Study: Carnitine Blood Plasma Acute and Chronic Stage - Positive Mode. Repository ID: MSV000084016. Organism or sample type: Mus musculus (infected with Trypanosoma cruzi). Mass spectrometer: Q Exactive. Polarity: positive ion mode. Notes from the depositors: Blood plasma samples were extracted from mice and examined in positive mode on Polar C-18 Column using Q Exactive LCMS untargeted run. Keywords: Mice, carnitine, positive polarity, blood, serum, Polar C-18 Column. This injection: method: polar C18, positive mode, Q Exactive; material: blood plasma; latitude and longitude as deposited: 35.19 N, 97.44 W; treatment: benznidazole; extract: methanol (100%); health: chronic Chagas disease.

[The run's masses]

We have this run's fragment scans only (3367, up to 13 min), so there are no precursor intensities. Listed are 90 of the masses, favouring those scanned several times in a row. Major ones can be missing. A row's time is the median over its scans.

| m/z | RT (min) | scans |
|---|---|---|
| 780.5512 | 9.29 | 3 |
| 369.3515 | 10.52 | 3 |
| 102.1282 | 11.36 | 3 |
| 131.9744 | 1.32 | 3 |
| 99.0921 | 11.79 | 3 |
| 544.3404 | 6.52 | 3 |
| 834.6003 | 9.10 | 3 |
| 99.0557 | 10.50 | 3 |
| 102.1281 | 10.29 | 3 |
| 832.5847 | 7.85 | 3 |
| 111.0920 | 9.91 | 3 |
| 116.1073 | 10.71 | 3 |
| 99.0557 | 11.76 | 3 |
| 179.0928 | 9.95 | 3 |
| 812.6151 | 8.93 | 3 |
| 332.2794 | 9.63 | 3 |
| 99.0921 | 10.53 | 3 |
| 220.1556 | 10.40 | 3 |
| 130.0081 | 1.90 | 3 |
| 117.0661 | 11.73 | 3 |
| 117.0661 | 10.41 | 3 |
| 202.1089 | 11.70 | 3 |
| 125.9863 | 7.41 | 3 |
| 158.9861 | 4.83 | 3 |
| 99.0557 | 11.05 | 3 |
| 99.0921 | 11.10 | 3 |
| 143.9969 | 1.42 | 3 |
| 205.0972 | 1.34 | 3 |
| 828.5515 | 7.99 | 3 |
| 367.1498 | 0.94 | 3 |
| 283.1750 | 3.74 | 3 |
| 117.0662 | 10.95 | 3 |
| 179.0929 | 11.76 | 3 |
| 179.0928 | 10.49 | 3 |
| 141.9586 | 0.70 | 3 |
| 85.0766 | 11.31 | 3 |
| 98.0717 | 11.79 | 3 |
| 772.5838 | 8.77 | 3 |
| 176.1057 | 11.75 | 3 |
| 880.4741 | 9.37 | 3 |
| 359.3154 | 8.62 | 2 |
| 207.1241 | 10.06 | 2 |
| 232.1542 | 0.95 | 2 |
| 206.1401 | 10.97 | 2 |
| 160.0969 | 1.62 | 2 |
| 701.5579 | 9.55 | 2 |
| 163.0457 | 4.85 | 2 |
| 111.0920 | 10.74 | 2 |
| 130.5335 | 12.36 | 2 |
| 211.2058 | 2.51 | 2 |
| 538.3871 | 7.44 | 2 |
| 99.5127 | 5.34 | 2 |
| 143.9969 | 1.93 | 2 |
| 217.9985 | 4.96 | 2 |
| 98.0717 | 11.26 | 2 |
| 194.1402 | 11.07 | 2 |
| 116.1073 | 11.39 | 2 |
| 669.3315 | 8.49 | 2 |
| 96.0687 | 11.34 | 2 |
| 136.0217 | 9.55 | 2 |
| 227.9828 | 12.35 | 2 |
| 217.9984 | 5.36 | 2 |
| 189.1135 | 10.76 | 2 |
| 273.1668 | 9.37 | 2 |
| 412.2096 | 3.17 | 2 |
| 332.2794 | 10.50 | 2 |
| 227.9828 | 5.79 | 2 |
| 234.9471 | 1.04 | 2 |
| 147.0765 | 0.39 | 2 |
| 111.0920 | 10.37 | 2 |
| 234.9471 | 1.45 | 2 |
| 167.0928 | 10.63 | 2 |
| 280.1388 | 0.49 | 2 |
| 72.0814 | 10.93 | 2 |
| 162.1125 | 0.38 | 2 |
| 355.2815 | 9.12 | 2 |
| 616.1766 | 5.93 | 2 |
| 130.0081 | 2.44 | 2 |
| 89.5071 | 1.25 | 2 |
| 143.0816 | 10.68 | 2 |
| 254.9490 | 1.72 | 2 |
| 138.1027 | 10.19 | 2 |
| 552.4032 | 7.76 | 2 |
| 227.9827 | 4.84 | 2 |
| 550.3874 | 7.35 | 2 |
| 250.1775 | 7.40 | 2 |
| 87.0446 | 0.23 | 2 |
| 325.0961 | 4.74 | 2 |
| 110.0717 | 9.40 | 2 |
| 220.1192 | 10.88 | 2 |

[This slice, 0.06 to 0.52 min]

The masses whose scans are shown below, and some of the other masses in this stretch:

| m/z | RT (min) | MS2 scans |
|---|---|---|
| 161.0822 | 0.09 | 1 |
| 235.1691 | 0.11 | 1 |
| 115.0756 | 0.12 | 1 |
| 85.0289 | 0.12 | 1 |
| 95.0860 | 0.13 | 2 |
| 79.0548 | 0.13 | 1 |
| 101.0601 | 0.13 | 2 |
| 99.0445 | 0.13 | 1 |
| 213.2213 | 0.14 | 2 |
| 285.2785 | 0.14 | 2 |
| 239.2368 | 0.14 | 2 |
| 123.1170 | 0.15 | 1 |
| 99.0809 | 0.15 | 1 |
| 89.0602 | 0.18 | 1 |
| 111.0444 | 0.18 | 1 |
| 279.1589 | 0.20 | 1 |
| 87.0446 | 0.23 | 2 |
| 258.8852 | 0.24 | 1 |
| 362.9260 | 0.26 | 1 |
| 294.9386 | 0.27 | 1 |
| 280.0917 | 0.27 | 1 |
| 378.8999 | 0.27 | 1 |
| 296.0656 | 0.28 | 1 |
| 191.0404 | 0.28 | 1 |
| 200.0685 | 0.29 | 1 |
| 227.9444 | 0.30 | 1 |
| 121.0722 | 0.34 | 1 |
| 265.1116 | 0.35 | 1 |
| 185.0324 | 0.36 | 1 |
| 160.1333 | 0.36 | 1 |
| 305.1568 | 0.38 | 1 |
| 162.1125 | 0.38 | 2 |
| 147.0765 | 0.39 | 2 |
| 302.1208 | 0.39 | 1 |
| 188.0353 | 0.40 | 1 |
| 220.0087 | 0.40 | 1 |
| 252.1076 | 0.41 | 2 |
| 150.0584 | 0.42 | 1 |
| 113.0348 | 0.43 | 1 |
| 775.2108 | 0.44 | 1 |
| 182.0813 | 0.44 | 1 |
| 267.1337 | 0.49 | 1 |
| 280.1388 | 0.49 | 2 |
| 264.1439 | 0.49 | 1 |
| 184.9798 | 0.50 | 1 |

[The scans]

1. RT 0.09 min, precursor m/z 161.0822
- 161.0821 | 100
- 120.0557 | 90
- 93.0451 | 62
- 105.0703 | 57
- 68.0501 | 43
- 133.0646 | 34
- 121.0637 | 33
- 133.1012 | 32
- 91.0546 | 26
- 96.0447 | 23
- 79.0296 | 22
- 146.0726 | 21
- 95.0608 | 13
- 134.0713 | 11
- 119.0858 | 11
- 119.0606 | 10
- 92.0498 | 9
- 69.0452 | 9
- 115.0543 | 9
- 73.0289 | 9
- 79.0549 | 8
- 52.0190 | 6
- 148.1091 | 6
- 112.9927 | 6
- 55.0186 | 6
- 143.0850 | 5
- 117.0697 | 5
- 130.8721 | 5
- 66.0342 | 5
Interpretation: Losses from the precursor: HCN to 134.0713. Tentative composition C8H9N4+.

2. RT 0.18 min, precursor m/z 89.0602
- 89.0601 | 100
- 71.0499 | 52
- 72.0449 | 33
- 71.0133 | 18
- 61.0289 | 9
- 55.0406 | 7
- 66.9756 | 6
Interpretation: Losses from the precursor: H2O to 71.0499, C2H4 to 61.0289. By mass alone: 71.0499 C4H7O+, 61.0289 C2H5O2+. No formula scored well. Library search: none.

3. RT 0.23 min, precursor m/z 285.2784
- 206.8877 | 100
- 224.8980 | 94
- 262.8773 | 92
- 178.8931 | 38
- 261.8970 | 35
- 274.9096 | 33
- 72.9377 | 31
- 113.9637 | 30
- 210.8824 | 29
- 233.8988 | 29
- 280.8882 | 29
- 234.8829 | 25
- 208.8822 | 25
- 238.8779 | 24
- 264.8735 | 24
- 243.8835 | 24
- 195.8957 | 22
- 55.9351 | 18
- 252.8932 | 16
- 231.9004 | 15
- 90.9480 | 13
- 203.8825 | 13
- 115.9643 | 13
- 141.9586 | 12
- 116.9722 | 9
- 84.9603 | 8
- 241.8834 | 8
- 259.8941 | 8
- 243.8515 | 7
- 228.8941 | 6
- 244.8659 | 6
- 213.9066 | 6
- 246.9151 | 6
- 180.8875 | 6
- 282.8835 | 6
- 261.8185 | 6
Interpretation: Tentative composition C18H37O2+. Much of the strong signal is not assigned to this ion.

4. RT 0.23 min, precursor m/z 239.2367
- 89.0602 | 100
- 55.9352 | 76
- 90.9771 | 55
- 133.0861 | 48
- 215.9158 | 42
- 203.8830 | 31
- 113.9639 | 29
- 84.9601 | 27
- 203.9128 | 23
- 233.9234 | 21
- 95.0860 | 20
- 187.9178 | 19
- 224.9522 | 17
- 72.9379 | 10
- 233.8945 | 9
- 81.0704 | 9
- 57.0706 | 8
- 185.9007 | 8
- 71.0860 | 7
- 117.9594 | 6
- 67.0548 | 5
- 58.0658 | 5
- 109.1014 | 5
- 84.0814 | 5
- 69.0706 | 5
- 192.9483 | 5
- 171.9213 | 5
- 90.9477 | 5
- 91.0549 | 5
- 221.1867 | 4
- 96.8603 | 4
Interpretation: The ion is C16H31O+. A better scan would help confirm this. Much of the strong signal is not assigned to this ion.

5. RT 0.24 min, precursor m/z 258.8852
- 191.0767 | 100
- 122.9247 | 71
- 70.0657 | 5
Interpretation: Reads as inorganic or metal-containing ion. A better scan would help confirm this.

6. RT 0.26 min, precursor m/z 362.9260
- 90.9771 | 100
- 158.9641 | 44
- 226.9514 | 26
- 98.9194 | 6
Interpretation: Reads as salt cluster ion.

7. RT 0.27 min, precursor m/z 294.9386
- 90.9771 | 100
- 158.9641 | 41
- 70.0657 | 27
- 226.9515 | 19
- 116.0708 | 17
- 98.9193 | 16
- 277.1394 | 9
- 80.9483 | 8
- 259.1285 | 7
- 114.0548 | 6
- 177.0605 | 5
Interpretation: Reads as salt cluster ion.

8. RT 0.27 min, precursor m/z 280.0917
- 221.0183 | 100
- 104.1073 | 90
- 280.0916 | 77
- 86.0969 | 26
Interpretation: [M+Na]+, C8H20NO6P, OC(CO)COP(=O)([O-])OCC[N+](C)(C)C, Glycero-3-phosphocholine [level 2] Isomers are not excluded. (Lipids and lipid-like molecules / Glycerophospholipids)

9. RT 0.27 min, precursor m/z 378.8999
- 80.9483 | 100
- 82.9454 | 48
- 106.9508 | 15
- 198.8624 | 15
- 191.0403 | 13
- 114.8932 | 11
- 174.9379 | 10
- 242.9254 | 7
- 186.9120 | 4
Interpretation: Reads as inorganic or metal-containing ion.

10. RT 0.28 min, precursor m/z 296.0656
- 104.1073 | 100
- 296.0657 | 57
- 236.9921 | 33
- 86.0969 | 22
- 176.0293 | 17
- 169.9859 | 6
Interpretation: Appears at about the same time as scan 8, and the two masses fit one molecule, C8H20NO6P, as [M+Na]+ there and [M+K]+ here. Losses from the precursor: C3H9N to 236.9921. [M+K]+ of C8H20NO6P, probably Glycero-3-phosphocholine, C[N+](C)(C)CCOP(=O)([O-])OCC(O)CO.
Possible structures for C8H20NO6P [M+K]+ (probability):
Glycero-3-phosphocholine, C[N+](C)(C)CCOP(=O)([O-])OCC(O)CO (0.78)
other (0.22)

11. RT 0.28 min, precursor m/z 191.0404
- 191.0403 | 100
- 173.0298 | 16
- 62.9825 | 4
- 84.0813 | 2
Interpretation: Losses from the precursor: H2O to 173.0298. No formula scored well. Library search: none.

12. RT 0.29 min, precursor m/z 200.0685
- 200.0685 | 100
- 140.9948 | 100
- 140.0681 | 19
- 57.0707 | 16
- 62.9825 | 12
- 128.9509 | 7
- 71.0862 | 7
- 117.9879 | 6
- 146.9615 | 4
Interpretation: Losses from the precursor: C3H9N to 140.9948. C7H15KNO3+; most likely C7H15NO3 as [M+K]+. No structure assigned. This ion alone may not settle the call.

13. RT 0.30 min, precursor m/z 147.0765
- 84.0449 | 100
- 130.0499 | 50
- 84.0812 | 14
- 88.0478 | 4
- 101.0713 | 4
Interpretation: [M+H]+ of Glutamine (C5H10N2O3); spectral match. N=C(O)CCC(N)C(=O)O. Belongs to Organic acids and derivatives > Carboxylic acids and derivatives.

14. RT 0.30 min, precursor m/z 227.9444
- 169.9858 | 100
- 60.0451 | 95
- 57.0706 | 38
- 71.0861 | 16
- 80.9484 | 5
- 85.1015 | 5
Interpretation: No formula scored well. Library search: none.

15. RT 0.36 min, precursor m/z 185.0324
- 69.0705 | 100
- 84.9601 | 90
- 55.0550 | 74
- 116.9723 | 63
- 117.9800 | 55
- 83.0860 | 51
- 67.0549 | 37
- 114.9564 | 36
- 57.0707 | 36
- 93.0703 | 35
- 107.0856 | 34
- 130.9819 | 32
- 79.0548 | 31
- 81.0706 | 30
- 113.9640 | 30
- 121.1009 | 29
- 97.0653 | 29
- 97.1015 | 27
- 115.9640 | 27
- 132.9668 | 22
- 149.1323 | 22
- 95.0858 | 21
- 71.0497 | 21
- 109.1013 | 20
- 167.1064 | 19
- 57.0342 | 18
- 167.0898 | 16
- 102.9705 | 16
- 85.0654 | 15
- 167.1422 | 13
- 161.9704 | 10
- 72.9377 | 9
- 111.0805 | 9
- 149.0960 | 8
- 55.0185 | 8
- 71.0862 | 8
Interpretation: Comes out with scan 13, and the two masses fit one molecule, C5H10N2O3, as [M+H]+ there and [M+K]+ here. So this ion is probably C5H10KN2O3+.

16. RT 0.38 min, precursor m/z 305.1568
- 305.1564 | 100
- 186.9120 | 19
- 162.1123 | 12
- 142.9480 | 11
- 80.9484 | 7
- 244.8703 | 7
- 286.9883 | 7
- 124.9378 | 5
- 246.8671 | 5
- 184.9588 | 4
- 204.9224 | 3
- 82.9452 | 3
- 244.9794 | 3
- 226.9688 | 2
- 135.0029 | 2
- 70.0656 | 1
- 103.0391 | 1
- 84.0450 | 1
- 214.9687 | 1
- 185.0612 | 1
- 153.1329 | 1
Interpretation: Tentative composition C12H26NaO7+. This ion alone may not settle the call.

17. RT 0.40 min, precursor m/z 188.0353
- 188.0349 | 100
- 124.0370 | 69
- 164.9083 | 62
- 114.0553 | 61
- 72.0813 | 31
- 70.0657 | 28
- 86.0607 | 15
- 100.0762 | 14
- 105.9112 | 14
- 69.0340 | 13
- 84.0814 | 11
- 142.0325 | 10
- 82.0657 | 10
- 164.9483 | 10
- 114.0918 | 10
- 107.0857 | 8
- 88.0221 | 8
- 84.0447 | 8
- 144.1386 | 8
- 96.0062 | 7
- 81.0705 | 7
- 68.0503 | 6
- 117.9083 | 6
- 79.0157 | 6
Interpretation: [M+Na]+ of C5H11NO3S, probably Methionine sulfoxide, C[S+]([O-])CCC(N)C(=O)O. Class: Carboxylic acids and derivatives.
Possible structures for C5H11NO3S [M+Na]+ (probability):
Methionine sulfoxide, C[S+]([O-])CCC(N)C(=O)O (0.81)
other (0.19)

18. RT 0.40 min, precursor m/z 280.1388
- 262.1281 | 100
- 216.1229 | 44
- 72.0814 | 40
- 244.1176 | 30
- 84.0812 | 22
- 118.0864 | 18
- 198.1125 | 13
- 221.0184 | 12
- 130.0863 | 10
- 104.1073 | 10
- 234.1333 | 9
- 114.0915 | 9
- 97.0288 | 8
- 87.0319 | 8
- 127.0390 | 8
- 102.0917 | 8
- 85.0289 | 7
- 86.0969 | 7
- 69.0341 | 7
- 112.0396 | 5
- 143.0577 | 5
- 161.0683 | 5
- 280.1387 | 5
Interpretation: Losses from the precursor: H2O to 262.1281, 2 H2O to 244.1176, CH2O2 + H2O to 216.1229, C6H10O5 to 118.0864. C11H22NO7+; most likely C11H21NO7 as [M+H]+. No structure assigned. Class: Carboxylic acids and derivatives.
Possible structures for C11H21NO7 [M+H]+ (probability):
CC(C)C(NCC(=O)C(O)C(O)C(O)CO)C(=O)O (0.12)
N-(1-Deoxy-1-fructosyl)valine, CC(C)C(NCC1(O)OC(CO)C(O)C1O)C(=O)O (0.08)
N-(1-deoxy-fructopyranos-1-yl)-valine betaine, CC(C)C(NCC1(O)OCC(O)C(O)C1O)C(=O)O (0.06)
CC(C)C(NC(C=O)C(O)C(O)C(O)CO)C(=O)O (0.05)
other (0.69)

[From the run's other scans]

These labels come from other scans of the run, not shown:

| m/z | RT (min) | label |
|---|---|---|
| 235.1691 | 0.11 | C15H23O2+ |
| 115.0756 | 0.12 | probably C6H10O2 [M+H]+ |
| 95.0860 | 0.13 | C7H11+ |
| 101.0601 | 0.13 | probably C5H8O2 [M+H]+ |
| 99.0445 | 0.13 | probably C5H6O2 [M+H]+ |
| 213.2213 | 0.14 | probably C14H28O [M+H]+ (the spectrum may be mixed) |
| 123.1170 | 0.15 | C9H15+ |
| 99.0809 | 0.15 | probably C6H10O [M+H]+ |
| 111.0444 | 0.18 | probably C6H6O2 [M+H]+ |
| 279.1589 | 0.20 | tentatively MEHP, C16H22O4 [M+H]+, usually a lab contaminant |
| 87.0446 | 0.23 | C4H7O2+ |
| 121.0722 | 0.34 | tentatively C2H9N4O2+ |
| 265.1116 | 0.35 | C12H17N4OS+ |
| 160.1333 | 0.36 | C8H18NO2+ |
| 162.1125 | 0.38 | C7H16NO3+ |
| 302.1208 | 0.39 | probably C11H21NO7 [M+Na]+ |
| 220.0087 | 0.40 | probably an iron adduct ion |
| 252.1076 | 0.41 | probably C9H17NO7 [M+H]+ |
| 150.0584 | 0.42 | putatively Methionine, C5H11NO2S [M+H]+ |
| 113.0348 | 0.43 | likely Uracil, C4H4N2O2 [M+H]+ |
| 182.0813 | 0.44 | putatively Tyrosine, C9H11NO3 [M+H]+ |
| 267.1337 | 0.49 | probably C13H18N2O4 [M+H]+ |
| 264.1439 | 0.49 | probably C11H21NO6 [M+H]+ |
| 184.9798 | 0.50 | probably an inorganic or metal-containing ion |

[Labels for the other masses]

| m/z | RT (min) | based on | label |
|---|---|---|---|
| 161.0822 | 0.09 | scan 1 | tentatively C8H9N4+ |
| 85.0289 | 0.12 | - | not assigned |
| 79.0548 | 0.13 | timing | probably [M+H-2H2O]+ of the molecule that gives 115.0756 (C6H10O2) |
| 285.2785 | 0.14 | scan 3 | tentatively C18H37O2+ (the spectrum may be mixed) |
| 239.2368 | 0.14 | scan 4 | probably C16H31O+ (the spectrum may be mixed) |
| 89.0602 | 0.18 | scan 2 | not assigned |
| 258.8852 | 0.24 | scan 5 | probably an inorganic or metal-containing ion |
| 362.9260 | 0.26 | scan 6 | probably a salt cluster ion |
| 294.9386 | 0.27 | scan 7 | probably a salt cluster ion |
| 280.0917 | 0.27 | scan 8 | putatively Glycero-3-phosphocholine, C8H20NO6P [M+Na]+ |
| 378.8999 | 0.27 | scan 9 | probably an inorganic or metal-containing ion |
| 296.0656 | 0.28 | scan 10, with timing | probably [M+K]+ of the molecule that gives 280.0917 (putatively Glycero-3-phosphocholine) |
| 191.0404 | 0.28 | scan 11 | not assigned |
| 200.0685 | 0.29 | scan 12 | probably C7H15NO3 [M+K]+ |
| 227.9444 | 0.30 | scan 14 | not assigned |
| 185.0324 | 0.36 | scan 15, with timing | probably [M+K]+ of the molecule that gives 147.0765 (putatively Glutamine) |
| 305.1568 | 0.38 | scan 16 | tentatively C12H26NaO7+ |
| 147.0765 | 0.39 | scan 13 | putatively Glutamine, C5H10N2O3 [M+H]+ |
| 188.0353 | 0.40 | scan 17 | likely Methionine sulfoxide, C5H11NO3S [M+Na]+ |
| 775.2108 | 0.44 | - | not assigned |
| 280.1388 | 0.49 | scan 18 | probably C11H21NO7 [M+H]+ |

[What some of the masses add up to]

- At 0.12 min, 2 masses probably come from one molecule, C6H10O2: 115.0756 [M+H]+ and 79.0548 [M+H-2H2O]+.
- At 0.27 min, 2 masses probably come from one molecule, putatively Glycero-3-phosphocholine (C8H20NO6P): 280.0917 [M+Na]+ and 296.0656 [M+K]+.
- At 0.39 min, 2 masses probably come from one molecule, putatively Glutamine (C5H10N2O3): 147.0765 [M+H]+ and 185.0324 [M+K]+.